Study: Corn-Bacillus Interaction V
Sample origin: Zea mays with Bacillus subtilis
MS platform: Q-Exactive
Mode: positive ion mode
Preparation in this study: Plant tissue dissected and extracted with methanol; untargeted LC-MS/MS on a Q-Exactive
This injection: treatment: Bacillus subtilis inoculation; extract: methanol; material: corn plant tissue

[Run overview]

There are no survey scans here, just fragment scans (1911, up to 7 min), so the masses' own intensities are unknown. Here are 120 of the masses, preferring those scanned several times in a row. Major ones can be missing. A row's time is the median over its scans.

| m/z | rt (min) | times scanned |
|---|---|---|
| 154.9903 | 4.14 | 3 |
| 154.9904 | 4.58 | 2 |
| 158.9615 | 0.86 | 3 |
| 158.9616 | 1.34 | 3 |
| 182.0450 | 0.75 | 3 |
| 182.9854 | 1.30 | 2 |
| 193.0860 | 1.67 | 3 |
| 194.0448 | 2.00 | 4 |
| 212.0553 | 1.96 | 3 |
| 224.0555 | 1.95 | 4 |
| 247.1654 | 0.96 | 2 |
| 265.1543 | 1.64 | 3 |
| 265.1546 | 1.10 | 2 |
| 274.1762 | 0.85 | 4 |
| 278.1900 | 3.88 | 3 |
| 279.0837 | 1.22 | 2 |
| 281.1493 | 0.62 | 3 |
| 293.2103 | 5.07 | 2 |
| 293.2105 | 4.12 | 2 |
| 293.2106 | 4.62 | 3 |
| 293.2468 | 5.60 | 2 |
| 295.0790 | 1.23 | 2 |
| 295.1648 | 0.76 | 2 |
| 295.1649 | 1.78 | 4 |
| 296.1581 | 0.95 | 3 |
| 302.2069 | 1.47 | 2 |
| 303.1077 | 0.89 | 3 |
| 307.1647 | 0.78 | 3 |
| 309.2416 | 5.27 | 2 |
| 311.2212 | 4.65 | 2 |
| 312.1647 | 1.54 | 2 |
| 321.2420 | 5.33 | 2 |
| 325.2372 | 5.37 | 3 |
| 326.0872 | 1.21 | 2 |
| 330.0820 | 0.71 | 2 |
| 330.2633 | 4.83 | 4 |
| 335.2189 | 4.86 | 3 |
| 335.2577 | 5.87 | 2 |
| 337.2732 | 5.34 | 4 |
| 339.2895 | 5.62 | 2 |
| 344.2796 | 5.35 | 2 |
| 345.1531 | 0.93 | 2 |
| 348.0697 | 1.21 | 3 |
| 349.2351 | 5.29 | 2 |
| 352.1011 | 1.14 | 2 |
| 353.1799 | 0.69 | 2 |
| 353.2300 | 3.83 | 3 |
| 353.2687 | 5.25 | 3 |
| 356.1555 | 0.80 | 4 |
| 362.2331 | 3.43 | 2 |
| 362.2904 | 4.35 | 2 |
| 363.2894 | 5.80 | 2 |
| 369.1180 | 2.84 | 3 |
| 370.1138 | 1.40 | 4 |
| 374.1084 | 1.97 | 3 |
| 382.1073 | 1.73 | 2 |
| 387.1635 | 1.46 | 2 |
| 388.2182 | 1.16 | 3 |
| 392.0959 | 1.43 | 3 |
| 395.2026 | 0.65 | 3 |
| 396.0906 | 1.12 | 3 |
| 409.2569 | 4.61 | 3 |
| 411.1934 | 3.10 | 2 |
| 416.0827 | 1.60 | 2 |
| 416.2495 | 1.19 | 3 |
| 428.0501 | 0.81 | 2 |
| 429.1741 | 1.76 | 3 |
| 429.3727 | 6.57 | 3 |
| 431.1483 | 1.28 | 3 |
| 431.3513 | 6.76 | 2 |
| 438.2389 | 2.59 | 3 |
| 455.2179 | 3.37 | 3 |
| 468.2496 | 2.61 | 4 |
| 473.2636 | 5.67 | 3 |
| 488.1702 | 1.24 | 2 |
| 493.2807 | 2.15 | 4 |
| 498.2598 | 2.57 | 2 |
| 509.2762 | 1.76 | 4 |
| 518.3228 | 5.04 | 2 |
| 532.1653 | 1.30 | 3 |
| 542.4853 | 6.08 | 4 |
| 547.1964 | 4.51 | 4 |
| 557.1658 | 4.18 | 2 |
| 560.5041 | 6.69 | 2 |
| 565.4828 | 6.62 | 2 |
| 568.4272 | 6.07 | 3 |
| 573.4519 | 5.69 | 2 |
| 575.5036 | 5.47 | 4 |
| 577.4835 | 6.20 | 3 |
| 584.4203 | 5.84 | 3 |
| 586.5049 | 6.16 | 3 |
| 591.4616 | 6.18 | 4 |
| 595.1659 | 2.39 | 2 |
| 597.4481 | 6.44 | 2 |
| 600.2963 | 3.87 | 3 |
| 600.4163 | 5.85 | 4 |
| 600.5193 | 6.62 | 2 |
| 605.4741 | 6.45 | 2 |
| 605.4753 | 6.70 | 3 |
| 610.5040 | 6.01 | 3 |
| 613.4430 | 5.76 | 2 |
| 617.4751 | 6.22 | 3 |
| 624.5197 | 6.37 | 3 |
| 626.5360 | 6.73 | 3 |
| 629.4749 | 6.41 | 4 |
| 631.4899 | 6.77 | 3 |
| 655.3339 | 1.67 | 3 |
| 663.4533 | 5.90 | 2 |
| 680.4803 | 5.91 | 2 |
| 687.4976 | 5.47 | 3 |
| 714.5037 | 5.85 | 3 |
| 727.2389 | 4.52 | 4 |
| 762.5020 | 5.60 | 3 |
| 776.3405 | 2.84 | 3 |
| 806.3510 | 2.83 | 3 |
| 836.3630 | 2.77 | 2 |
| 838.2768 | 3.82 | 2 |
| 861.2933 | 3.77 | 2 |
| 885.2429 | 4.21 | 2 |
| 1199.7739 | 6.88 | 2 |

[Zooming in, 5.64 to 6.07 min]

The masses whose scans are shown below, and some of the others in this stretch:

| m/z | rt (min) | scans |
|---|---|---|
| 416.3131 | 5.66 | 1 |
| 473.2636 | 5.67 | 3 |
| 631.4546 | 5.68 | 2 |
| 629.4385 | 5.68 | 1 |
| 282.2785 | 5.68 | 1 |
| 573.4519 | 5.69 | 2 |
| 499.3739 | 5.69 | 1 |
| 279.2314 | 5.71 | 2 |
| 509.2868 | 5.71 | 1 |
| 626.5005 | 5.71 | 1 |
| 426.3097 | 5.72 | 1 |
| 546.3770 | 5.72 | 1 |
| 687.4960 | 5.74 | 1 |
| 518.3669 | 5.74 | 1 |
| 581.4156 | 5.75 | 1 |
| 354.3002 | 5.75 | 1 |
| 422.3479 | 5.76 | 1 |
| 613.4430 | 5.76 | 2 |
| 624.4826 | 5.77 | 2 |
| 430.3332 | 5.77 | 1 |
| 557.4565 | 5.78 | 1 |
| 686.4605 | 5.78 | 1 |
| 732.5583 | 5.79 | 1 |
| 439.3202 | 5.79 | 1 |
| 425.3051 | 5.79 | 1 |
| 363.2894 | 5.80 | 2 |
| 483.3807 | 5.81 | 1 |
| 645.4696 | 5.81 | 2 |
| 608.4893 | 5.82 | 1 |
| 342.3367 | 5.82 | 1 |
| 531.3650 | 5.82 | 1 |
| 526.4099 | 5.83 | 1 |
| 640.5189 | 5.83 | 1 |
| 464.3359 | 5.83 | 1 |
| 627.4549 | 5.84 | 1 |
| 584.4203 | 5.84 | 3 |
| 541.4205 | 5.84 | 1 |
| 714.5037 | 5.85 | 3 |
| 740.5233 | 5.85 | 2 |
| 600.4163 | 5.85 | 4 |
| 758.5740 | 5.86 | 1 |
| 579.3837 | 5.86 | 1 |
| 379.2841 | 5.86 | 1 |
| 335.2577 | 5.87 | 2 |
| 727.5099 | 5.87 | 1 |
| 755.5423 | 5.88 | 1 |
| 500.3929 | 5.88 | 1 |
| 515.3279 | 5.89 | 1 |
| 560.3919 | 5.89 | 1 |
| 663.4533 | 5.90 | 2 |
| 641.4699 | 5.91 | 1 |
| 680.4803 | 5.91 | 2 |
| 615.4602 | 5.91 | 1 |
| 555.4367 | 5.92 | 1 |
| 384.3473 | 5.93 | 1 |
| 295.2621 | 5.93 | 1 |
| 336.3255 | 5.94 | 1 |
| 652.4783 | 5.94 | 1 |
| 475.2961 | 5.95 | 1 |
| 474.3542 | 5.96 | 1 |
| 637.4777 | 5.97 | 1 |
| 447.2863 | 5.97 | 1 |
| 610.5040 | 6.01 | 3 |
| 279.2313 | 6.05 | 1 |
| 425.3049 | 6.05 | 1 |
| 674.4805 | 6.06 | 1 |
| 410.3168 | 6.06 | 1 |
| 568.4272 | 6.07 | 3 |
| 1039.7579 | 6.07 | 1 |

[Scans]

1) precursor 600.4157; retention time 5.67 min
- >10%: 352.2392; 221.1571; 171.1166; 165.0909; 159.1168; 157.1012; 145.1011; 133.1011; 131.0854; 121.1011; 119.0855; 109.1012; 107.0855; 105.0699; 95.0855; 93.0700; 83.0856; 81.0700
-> By mass alone: 171.1166 C13H15+, 159.1168 C12H15+, 157.1012 C12H13+, 145.1011 C11H13+, 133.1011 C10H13+, 131.0854 C10H11+, 121.1011 C9H13+, 119.0855 C9H11+, 109.1012 C8H13+, 107.0855 C8H11+, 105.0699 C8H9+, 95.0855 C7H11+, 93.0700 C7H9+, 83.0856 C6H11+, 81.0700 C6H9+.

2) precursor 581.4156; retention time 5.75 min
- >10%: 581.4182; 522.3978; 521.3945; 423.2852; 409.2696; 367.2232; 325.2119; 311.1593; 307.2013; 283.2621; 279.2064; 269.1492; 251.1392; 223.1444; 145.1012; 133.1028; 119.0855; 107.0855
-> Formula candidates: C32H57N2O7+ 0.39. Mass differences fit C2H4O2 to 521.3945. By mass alone: 145.1012 C11H13+, 119.0855 C9H11+, 107.0855 C8H11+.

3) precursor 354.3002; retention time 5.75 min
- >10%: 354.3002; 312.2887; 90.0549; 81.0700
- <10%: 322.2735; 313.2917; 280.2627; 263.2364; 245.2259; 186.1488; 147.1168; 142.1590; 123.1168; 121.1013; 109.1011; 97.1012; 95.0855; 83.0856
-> Likely formula C21H39NO3 ([M+H]+, ion C21H40NO3+). (p = 0.84). Class: Carboxylic acids and derivatives.
Peak assignments:
- 81.0700 C6H9+
- 83.0856 C6H11+
- 90.0549 C3H8NO2+
- 95.0855 C7H11+
- 97.1012 C7H13+
- 109.1011 C8H13+
- 121.1013 C9H13+
- 123.1168 C9H15+
- 142.1590 C9H20N+
- 147.1168 C11H15+
- 186.1488 C10H20NO2+
- 245.2259 C18H29+
- 263.2364 C18H31O+ (loss of C3H9NO2)
- 280.2627 C18H34NO+ (loss of C3H6O2)
- 312.2887 C19H38NO2+ (loss of C2H2O)
- 322.2735 C20H36NO2+ (loss of CH4O)
- 354.3002 precursor

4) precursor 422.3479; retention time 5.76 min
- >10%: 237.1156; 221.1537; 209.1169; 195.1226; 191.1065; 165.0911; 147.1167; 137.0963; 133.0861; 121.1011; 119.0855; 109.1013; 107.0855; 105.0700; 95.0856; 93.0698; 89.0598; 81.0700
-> Likely formula C22H44O6 ([M+NH4]+, ion C22H48NO6+). This scan alone may not settle the call. (p = 0.73).
Possible structures for C22H44O6 [M+NH4]+ (probability):
- 2-[2-[2-(2-hydroxyethoxy)ethoxy]ethoxy]ethyl tetradecanoate, CCCCCCCCCCCCCC(=O)OCCOCCOCCOCCO (28%)
- not listed (72%)
Peak assignments:
- 81.0700 C6H9+
- 93.0698 C7H9+
- 95.0856 C7H11+
- 105.0700 C8H9+
- 107.0855 C8H11+
- 109.1013 C8H13+
- 119.0855 C9H11+
- 121.1011 C9H13+
- 137.0963 C9H13O+
- 147.1167 C11H15+
- 165.0911 C10H13O2+
- 191.1065 C12H15O2+
- 195.1226 C8H19O5+
- 209.1169 C12H17O3+
- 221.1537 C14H21O2+

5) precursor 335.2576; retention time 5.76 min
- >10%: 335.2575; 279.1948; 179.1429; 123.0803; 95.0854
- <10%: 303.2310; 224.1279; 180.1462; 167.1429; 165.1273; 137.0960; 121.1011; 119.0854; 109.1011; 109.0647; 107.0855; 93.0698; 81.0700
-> The ion is C21H35O3+. This scan alone may not settle the call. (p = 0.96).
Peak assignments:
- 81.0700 C6H9+
- 93.0698 C7H9+
- 95.0854 C7H11+
- 107.0855 C8H11+
- 109.0647 C7H9O+
- 109.1011 C8H13+
- 119.0854 C9H11+
- 121.1011 C9H13+
- 123.0803 C8H11O+
- 137.0960 C9H13O+
- 165.1273 C11H17O+
- 167.1429 C11H19O+
- 179.1429 C12H19O+
- 279.1948 C17H27O3+ (loss of C4H8)
- 303.2310 C20H31O2+ (loss of CH4O)
- 335.2575 precursor

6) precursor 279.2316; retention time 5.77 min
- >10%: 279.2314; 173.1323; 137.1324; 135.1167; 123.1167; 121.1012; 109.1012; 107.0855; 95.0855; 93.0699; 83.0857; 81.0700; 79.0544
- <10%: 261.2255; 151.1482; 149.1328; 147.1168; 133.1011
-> FA 18:3, C18H30O2, [M+H]+ (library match). Double-bond position and branching are not determined. (fatty acid).
Peak assignments:
- 79.0544 C6H7+
- 81.0700 C6H9+
- 83.0857 C6H11+
- 93.0699 C7H9+
- 95.0855 C7H11+
- 107.0855 C8H11+
- 109.1012 C8H13+
- 121.1012 C9H13+
- 123.1167 C9H15+
- 133.1011 C10H13+
- 135.1167 C10H15+
- 137.1324 C10H17+
- 147.1168 C11H15+
- 149.1328 C11H17+
- 151.1482 C11H19+
- 279.2314 precursor

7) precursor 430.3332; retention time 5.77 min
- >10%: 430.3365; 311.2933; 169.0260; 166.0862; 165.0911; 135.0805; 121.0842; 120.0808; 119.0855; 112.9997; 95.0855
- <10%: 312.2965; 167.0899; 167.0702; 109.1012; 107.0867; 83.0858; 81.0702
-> A weak lead: FA 18:1 amide of phenylalanine, C27H43NO3, [M+H]+. (p = 0.52).
Peak assignments:
- 81.0702 C6H9+
- 83.0858 C6H11+
- 95.0855 C7H11+
- 107.0867 C8H11+
- 109.1012 C8H13+
- 119.0855 C9H11+
- 120.0808 C8H10N+
- 135.0805 C9H11O+
- 165.0911 C10H13O2+
- 166.0862 C9H12NO2+
- 167.0702 C9H11O3+
- 311.2933 C20H39O2+
- 430.3365 precursor

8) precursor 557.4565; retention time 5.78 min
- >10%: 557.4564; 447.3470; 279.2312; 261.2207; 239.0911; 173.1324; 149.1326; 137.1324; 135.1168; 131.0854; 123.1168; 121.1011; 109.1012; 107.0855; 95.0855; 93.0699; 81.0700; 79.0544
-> Elutes with scan 6, and together they fit one molecule, C18H30O2, as [M+H]+ there and [2M+H]+ here. The ion is then C36H61O4+.
Peak assignments:
- 79.0544 C6H7+
- 81.0700 C6H9+
- 93.0699 C7H9+
- 95.0855 C7H11+
- 107.0855 C8H11+
- 109.1012 C8H13+
- 121.1011 C9H13+
- 123.1168 C9H15+
- 131.0854 C10H11+
- 135.1168 C10H15+
- 137.1324 C10H17+
- 149.1326 C11H17+
- 173.1324 C13H17+
- 261.2207 C18H29O+
- 279.2312 C18H31O2+
- 447.3470 C28H47O4+
- 557.4564 precursor

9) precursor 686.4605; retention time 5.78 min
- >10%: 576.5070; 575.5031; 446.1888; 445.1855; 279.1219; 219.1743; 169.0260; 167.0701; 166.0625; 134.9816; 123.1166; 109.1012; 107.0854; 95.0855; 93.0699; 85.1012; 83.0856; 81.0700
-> Likely formula C40H60O8 ([M+NH4]+, ion C40H64NO8+). (p = 0.86). Class: Benzene and substituted derivatives. This scan alone may not settle the call.
Possible structures for C40H60O8 [M+NH4]+ (probability):
- CC(C)(C)c1cc(CCC(=O)OCC2(COC(=O)CCc3cc(C(C)(C)C)c(O)c(C(C)(C)C)c3)COCOC2)cc(C(C)(C)C)c1O (in silico) (15%)
- CC(COC=O)(COC(=O)CCc1cc(C(C)(C)C)c(O)c(C(C)(C)C)c1)COC(=O)CCc1cc(C(C)(C)C)c(O)c(C(C)(C)C)c1 (4%)
- not listed (81%)
Peak assignments:
- 81.0700 C6H9+
- 83.0856 C6H11+
- 85.1012 C6H13+
- 93.0699 C7H9+
- 95.0855 C7H11+
- 107.0854 C8H11+
- 109.1012 C8H13+
- 123.1166 C9H15+
- 166.0625 C9H10O3+•
- 167.0701 C9H11O3+
- 219.1743 C15H23O+
- 279.1219 C15H19O5+
- 445.1855 C24H29O8+

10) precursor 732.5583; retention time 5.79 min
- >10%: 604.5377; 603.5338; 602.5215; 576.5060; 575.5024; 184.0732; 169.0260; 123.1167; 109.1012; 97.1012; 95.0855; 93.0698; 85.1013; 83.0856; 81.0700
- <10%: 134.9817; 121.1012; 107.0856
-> A weak lead: PE 35:1, C40H78NO8P, [M+H]+. This scan alone may not settle the call. (p = 0.58).
Peak assignments:
- 81.0700 C6H9+
- 83.0856 C6H11+
- 85.1013 C6H13+
- 93.0698 C7H9+
- 95.0855 C7H11+
- 97.1012 C7H13+
- 107.0856 C8H11+
- 109.1012 C8H13+
- 121.1012 C9H13+
- 123.1167 C9H15+
- 169.0260 C4H10O5P+
- 184.0732 C5H15NO4P+
- 575.5024 C37H67O4+
- 603.5338 C39H71O4+

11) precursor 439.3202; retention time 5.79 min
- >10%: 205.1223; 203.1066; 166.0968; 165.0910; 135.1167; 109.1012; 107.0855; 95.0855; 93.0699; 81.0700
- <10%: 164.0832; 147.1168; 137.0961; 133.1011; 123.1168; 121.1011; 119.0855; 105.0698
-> The ion is C29H43O3+. (p = 1.00). Class: Prenol lipids.
Possible structures (probability):
- CC(=CCCC(C)=CCCC1(C)CCc2c(C)c(O)c(C)c(C)c2O1)CCC=C(CO)CO as [M+H-H2O]+ (15%)
- CC(=CCCC(C)=CCCC1(C)CCc2c(C)c(O)c(C)c(C)c2O1)CCC=C1COC1 as [M+H]+ (4%)
- CC(=CCCC(C)=CCCC(C)(O)CCc1c(C)c(O)c(C)c(C)c1O)CCC=C1COC1 as [M+H-H2O]+ (4%)
- not listed (77%)
Peak assignments:
- 81.0700 C6H9+
- 93.0699 C7H9+
- 95.0855 C7H11+
- 105.0698 C8H9+
- 107.0855 C8H11+
- 109.1012 C8H13+
- 119.0855 C9H11+
- 121.1011 C9H13+
- 123.1168 C9H15+
- 133.1011 C10H13+
- 135.1167 C10H15+
- 137.0961 C9H13O+
- 147.1168 C11H15+
- 165.0910 C10H13O2+
- 203.1066 C13H15O2+
- 205.1223 C13H17O2+

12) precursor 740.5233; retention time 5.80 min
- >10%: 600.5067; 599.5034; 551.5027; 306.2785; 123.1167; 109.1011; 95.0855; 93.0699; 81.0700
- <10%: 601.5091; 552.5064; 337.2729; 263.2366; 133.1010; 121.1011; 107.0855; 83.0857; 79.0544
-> The ion is C41H75NO8P+. (p = 0.97). Class: Glycerophospholipids.
Peak assignments:
- 79.0544 C6H7+
- 81.0700 C6H9+
- 83.0857 C6H11+
- 93.0699 C7H9+
- 95.0855 C7H11+
- 107.0855 C8H11+
- 109.1011 C8H13+
- 121.1011 C9H13+
- 123.1167 C9H15+
- 133.1010 C10H13+
- 263.2366 C18H31O+
- 306.2785 C20H36NO+
- 337.2729 C21H37O3+
- 551.5027 C35H67O4+
- 599.5034 C39H67O4+

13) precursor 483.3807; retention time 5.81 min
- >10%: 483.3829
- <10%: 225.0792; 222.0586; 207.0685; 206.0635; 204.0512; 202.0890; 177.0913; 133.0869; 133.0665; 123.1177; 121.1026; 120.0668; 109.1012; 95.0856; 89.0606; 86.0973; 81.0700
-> By mass alone: 123.1177 C9H15+, 109.1012 C8H13+, 95.0856 C7H11+, 89.0606 C4H9O2+, 86.0973 C5H12N+, 81.0700 C6H9+. Possible markers: 89.0606 (polyethylene glycol unit), 86.0973 (leucine or isoleucine immonium).

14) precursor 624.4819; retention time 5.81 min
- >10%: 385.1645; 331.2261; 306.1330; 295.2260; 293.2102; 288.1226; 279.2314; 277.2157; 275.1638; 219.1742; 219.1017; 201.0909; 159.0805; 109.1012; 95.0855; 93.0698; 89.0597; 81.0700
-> Tentative composition C36H66NO7+. Another ion of the same compound would help confirm this. (p = 0.66).
Peak assignments:
- 81.0700 C6H9+
- 93.0698 C7H9+
- 95.0855 C7H11+
- 109.1012 C8H13+
- 159.0805 C11H11O+
- 201.0909 C13H13O2+
- 219.1017 C13H15O3+
- 219.1742 C15H23O+
- 275.1638 C17H23O3+
- 277.2157 C18H29O2+
- 279.2314 C18H31O2+
- 288.1226 C16H18NO4+
- 293.2102 C18H29O3+
- 295.2260 C18H31O3+
- 306.1330 C16H20NO5+
- 331.2261 C21H31O3+

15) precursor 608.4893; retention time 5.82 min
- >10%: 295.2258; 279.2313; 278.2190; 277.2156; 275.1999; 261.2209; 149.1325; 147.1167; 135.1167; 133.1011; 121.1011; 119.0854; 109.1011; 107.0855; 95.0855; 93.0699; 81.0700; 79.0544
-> Tentative composition C36H66NO6+. (p = 0.56).
Peak assignments:
- 79.0544 C6H7+
- 81.0700 C6H9+
- 93.0699 C7H9+
- 95.0855 C7H11+
- 107.0855 C8H11+
- 109.1011 C8H13+
- 119.0854 C9H11+
- 121.1011 C9H13+
- 133.1011 C10H13+
- 135.1167 C10H15+
- 147.1167 C11H15+
- 149.1325 C11H17+
- 261.2209 C18H29O+
- 275.1999 C18H27O2+
- 277.2156 C18H29O2+
- 279.2313 C18H31O2+
- 295.2258 C18H31O3+

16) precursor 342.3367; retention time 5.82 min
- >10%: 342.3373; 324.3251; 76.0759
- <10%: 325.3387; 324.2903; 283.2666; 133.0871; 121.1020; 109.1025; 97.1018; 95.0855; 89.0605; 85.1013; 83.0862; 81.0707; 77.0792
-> Tentatively N-(2-hydroxypropyl)octadecanamide, CCCCCCCCCCCCCCCCCC(=O)NCC(C)O or a related isomer (C21H43NO2, [M+H]+). (p = 0.58). Class: Fatty Acyls.
Peak assignments:
- 76.0759 C3H10NO+
- 85.1013 C6H13+
- 95.0855 C7H11+
- 324.3251 C21H42NO+ (loss of H2O)
- 342.3373 precursor

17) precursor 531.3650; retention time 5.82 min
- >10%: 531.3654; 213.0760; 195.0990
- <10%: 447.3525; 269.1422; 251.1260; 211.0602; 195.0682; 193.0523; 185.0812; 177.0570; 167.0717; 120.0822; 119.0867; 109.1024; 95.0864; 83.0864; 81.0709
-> By mass alone: 119.0867 C9H11+, 109.1024 C8H13+, 95.0864 C7H11+, 83.0864 C6H11+, 81.0709 C6H9+.

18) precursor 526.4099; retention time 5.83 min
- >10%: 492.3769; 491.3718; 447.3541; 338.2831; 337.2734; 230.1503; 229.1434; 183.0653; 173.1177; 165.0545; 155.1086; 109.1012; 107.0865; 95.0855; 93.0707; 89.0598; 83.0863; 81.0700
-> Tentative composition C30H56NO6+.
Peak assignments:
- 81.0700 C6H9+
- 83.0863 C6H11+
- 93.0707 C7H9+
- 95.0855 C7H11+
- 107.0865 C8H11+
- 109.1012 C8H13+
- 165.0545 C9H9O3+
- 173.1177 C9H17O3+
- 183.0653 C9H11O4+
- 229.1434 C12H21O4+
- 337.2734 C21H37O3+
- 491.3718 C30H51O5+ (loss of H2O + NH3)

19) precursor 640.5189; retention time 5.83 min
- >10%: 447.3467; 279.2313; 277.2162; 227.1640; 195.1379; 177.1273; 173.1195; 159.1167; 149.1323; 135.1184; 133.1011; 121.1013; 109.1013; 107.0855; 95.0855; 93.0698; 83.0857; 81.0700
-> Tentative composition C37H70NO7+. Another ion of the same compound would help confirm this. (p = 0.66).
Peak assignments:
- 81.0700 C6H9+
- 83.0857 C6H11+
- 93.0698 C7H9+
- 95.0855 C7H11+
- 107.0855 C8H11+
- 109.1013 C8H13+
- 121.1013 C9H13+
- 133.1011 C10H13+
- 149.1323 C11H17+
- 159.1167 C12H15+
- 173.1195 C12H15N+•
- 177.1273 C12H17O+
- 195.1379 C12H19O2+
- 227.1640 C13H23O3+
- 277.2162 C18H29O2+
- 279.2313 C18H31O2+

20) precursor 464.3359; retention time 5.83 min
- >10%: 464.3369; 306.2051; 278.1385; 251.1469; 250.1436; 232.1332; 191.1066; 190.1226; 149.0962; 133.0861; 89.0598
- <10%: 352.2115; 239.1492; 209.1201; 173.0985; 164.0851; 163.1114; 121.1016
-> Tentative composition C27H46NO5+. (p = 0.81).
Peak assignments:
- 121.1016 C9H13+
- 149.0962 C10H13O+
- 163.1114 C11H15O+
- 190.1226 C12H16NO+
- 191.1066 C12H15O2+
- 232.1332 C14H18NO2+
- 250.1436 C14H20NO3+
- 278.1385 C15H20NO4+
- 306.2051 C18H28NO3+
- 352.2115 C19H30NO5+
- 464.3369 precursor

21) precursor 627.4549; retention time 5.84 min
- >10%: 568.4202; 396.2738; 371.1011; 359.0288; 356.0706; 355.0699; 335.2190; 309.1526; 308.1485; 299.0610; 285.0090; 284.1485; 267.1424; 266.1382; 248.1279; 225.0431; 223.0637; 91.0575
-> Likely siloxane background ion. (p = 0.95)

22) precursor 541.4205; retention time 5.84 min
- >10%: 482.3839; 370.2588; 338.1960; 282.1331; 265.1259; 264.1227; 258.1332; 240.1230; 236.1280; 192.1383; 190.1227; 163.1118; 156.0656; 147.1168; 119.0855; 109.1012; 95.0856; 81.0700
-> Formula candidates: C30H57N2O6+ 0.50. Top candidate: [M+NH4]+ of C30H53NO6. If C30H57N2O6+: assigned ions: 482.3839 C28H52NO5+, 370.2588 C20H36NO5+, 282.1331 C14H20NO5+, 264.1227 C14H18NO4+, 258.1332 C12H20NO5+, 240.1230 C12H18NO4+, 236.1280 C13H18NO3+, 192.1383 C12H18NO+, 190.1227 C12H16NO+, 163.1118 C11H15O+, 156.0656 C7H10NO3+, 147.1168 C11H15+, 119.0855 C9H11+, 109.1012 C8H13+, 95.0856 C7H11+, 81.0700 C6H9+.

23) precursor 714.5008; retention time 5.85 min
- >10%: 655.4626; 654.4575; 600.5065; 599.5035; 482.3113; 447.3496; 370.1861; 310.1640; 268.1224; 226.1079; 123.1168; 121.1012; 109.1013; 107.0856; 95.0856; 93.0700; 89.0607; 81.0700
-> Tentative composition C39H73NO8P+. This scan alone may not settle the call. (p = 0.78).
Peak assignments:
- 81.0700 C6H9+
- 93.0700 C7H9+
- 95.0856 C7H11+
- 107.0856 C8H11+
- 109.1013 C8H13+
- 121.1012 C9H13+
- 123.1168 C9H15+
- 226.1079 C11H16NO4+
- 268.1224 C14H21O3P+•
- 310.1640 C16H24NO5+
- 447.3496 C28H47O4+
- 654.4575 C37H67O7P+•

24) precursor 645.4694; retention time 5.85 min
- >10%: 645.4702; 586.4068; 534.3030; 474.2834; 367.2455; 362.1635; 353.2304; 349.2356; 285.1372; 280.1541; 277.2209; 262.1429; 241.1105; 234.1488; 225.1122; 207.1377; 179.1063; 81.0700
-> Likely formula C37H66O7 ([M+Na]+, ion C37H66NaO7+). This scan alone may not settle the call. (p = 0.86).
Peak assignments:
- 81.0700 C6H9+
- 179.1063 C11H15O2+
- 207.1377 C13H19O2+
- 225.1122 C12H17O4+
- 645.4702 precursor

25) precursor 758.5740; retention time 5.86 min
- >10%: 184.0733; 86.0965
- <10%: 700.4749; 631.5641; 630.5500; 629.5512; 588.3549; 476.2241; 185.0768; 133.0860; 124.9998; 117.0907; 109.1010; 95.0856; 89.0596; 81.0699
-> [M+H]+ of PC 34:2, C42H80NO8P. (p = 0.95).
Peak assignments:
- 86.0965 C5H12N+
- 124.9998 C2H6O4P+
- 184.0733 C5H15NO4P+

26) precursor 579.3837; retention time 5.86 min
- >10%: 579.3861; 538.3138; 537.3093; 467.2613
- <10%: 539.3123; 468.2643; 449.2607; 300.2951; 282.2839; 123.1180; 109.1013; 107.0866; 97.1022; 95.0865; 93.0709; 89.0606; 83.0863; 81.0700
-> Tentative composition C31H56NaO8+. Another ion of the same compound would help confirm this.

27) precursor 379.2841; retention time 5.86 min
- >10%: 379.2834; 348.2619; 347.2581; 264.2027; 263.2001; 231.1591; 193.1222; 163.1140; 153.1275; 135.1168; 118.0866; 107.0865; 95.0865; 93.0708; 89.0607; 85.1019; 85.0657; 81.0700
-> Likely formula C23H38O4 ([M+H]+, ion C23H39O4+). (p = 0.93).
Peak assignments:
- 81.0700 C6H9+
- 85.0657 C5H9O+
- 85.1019 C6H13+
- 93.0708 C7H9+
- 95.0865 C7H11+
- 107.0865 C8H11+
- 135.1168 C10H15+
- 153.1275 C10H17O+
- 193.1222 C12H17O2+
- 231.1591 C12H23O4+
- 263.2001 C17H27O2+
- 347.2581 C22H35O3+ (loss of CH4O)
- 379.2834 precursor

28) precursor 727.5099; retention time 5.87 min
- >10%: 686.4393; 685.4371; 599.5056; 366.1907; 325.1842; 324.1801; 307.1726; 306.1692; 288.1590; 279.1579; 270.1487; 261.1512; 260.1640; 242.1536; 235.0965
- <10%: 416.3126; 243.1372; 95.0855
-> By mass alone: 95.0855 C7H11+.

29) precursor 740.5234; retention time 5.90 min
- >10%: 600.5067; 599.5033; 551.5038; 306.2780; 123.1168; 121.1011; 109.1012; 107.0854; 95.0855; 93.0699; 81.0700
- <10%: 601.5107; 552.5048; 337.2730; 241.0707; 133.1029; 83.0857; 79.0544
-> Lipid: PE 36:4 (C41H74NO8P, [M+H]+). Sum composition; the individual chains are not resolved.
Peak assignments:
- 79.0544 C6H7+
- 81.0700 C6H9+
- 83.0857 C6H11+
- 93.0699 C7H9+
- 95.0855 C7H11+
- 107.0854 C8H11+
- 109.1012 C8H13+
- 121.1011 C9H13+
- 123.1168 C9H15+
- 306.2780 C20H36NO+
- 337.2730 C21H37O3+
- 551.5038 C35H67O4+
- 599.5033 C39H67O4+

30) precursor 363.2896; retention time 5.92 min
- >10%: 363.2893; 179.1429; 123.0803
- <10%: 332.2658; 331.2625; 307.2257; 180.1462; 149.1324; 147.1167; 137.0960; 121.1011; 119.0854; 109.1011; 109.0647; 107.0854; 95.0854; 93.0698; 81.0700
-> The ion is C23H39O3+. (p = 0.96). Class: Fatty Acyls.
Peak assignments:
- 81.0700 C6H9+
- 93.0698 C7H9+
- 95.0854 C7H11+
- 107.0854 C8H11+
- 109.0647 C7H9O+
- 109.1011 C8H13+
- 119.0854 C9H11+
- 121.1011 C9H13+
- 123.0803 C8H11O+
- 137.0960 C9H13O+
- 147.1167 C11H15+
- 149.1324 C11H17+
- 179.1429 C12H19O+
- 307.2257 C19H31O3+ (loss of C4H8)
- 331.2625 C22H35O2+ (loss of CH4O)
- 363.2893 precursor

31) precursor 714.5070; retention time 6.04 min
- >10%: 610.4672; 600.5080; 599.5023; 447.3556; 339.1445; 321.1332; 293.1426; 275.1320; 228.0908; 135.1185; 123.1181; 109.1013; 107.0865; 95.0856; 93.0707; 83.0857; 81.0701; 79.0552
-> The ion is C39H73NO8P+. (p = 0.91). Class: Glycerophospholipids. This scan alone may not settle the call.
Peak assignments:
- 79.0552 C6H7+
- 81.0701 C6H9+
- 83.0857 C6H11+
- 93.0707 C7H9+
- 95.0856 C7H11+
- 107.0865 C8H11+
- 109.1013 C8H13+
- 228.0908 C11H17O3P+•
- 275.1320 C19H17NO+•
- 293.1426 C19H19NO2+•

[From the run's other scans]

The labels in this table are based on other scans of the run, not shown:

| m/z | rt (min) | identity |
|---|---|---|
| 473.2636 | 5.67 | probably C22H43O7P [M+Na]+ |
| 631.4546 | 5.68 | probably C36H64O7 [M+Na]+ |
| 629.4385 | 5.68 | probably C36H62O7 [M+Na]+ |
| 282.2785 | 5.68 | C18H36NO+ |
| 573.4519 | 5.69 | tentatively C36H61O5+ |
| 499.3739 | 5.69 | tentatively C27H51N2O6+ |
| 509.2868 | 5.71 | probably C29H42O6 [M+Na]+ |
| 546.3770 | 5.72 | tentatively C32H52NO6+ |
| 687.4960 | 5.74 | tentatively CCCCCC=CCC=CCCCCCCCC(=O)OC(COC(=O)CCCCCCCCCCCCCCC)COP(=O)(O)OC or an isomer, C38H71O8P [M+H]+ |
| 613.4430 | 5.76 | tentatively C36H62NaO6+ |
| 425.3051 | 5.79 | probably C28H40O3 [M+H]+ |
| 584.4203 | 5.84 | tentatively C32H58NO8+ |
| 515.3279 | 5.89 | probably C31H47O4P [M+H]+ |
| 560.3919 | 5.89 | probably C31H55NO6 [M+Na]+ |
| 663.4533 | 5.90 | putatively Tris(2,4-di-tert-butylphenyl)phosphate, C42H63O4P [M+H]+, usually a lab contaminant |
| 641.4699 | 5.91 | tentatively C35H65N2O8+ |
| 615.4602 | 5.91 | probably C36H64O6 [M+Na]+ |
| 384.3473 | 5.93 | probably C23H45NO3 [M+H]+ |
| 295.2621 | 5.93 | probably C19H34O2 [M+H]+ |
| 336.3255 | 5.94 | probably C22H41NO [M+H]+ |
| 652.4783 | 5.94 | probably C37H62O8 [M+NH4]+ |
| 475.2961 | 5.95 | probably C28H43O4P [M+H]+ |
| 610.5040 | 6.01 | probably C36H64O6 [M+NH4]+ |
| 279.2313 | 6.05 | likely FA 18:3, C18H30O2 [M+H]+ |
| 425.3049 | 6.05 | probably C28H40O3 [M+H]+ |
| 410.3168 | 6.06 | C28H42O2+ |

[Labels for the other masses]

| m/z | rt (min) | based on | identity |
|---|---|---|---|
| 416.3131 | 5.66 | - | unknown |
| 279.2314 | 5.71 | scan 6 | putatively FA 18:3, C18H30O2 [M+H]+ |
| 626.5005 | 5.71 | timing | probably [M+NH4]+ of the molecule that gives 631.4546 (C36H64O7) |
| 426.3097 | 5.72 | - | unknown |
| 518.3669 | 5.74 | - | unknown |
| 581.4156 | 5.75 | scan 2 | unknown |
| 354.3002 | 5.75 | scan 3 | probably C21H39NO3 [M+H]+ |
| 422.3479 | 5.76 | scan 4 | probably C22H44O6 [M+NH4]+ |
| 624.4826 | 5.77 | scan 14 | tentatively C36H66NO7+ |
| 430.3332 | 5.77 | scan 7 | tentatively FA 18:1 amide of phenylalanine, C27H43NO3 [M+H]+ |
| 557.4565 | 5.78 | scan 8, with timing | probably [2M+H]+ of the molecule that gives 279.2314 (putatively FA 18:3) |
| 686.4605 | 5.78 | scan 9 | probably C40H60O8 [M+NH4]+ |
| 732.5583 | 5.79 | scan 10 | tentatively PE 35:1, C40H78NO8P [M+H]+ |
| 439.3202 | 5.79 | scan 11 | C29H43O3+ |
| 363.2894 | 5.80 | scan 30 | C23H39O3+ |
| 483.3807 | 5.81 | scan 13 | unknown |
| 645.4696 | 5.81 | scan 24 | probably C37H66O7 [M+Na]+ |
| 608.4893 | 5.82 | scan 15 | tentatively C36H66NO6+ |
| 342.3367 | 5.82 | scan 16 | tentatively N-(2-hydroxypropyl)octadecanamide or an isomer, C21H43NO2 [M+H]+ |
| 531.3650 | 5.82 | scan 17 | unknown |
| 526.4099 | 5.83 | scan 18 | tentatively C30H56NO6+ |
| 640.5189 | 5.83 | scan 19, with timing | probably [M+NH4]+ of the molecule that gives 645.4696 (C37H66O7) |
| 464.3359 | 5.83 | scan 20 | tentatively C27H46NO5+ |
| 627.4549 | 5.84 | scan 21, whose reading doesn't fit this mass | unknown |
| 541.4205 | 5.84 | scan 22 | unknown |
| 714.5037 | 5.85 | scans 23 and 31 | tentatively C39H73NO8P+ |
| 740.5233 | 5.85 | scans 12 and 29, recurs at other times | PE 36:4, C41H74NO8P [M+H]+ (perhaps background, or a peak's tail) |
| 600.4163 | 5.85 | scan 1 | unknown |
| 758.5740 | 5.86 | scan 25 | PC 34:2, C42H80NO8P [M+H]+ |
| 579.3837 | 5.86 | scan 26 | tentatively C31H56NaO8+ |
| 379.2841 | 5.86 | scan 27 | probably C23H38O4 [M+H]+ |
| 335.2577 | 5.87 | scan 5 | probably C21H35O3+ |
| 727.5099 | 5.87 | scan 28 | unknown |
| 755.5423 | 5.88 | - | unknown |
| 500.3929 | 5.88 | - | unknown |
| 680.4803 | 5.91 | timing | probably [M+NH4]+ of the molecule that gives 663.4533 (putatively Tris(2,4-di-tert-butylphenyl)phosphate), usually a lab contaminant |
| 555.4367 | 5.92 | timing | probably [M+NH4]+ of the molecule that gives 560.3919 (C31H55NO6) |
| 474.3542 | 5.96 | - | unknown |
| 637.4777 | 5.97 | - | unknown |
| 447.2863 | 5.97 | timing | probably [M+Na]+ of the molecule that gives 425.3049 (C28H40O3) |
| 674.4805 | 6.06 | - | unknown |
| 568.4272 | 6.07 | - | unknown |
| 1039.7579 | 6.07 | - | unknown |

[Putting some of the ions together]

- At 5.68 min, 2 masses probably come from one molecule, C36H64O7: 631.4546 [M+Na]+ and 626.5005 [M+NH4]+.
- At 5.71 min, 2 masses probably come from one molecule, putatively FA 18:3 (C18H30O2): 279.2314 [M+H]+ and 557.4565 [2M+H]+.
- At 5.81 min, 2 masses probably come from one molecule, C37H66O7: 645.4696 [M+Na]+ and 640.5189 [M+NH4]+.
- At 5.89 min, 2 masses probably come from one molecule, C31H55NO6: 560.3919 [M+Na]+ and 555.4367 [M+NH4]+.
- At 5.90 min, 2 masses probably come from one molecule, putatively Tris(2,4-di-tert-butylphenyl)phosphate (C42H63O4P), usually a lab contaminant: 663.4533 [M+H]+ and 680.4803 [M+NH4]+.
- At 6.05 min, 2 masses probably come from one molecule, C28H40O3: 425.3049 [M+H]+ and 447.2863 [M+Na]+.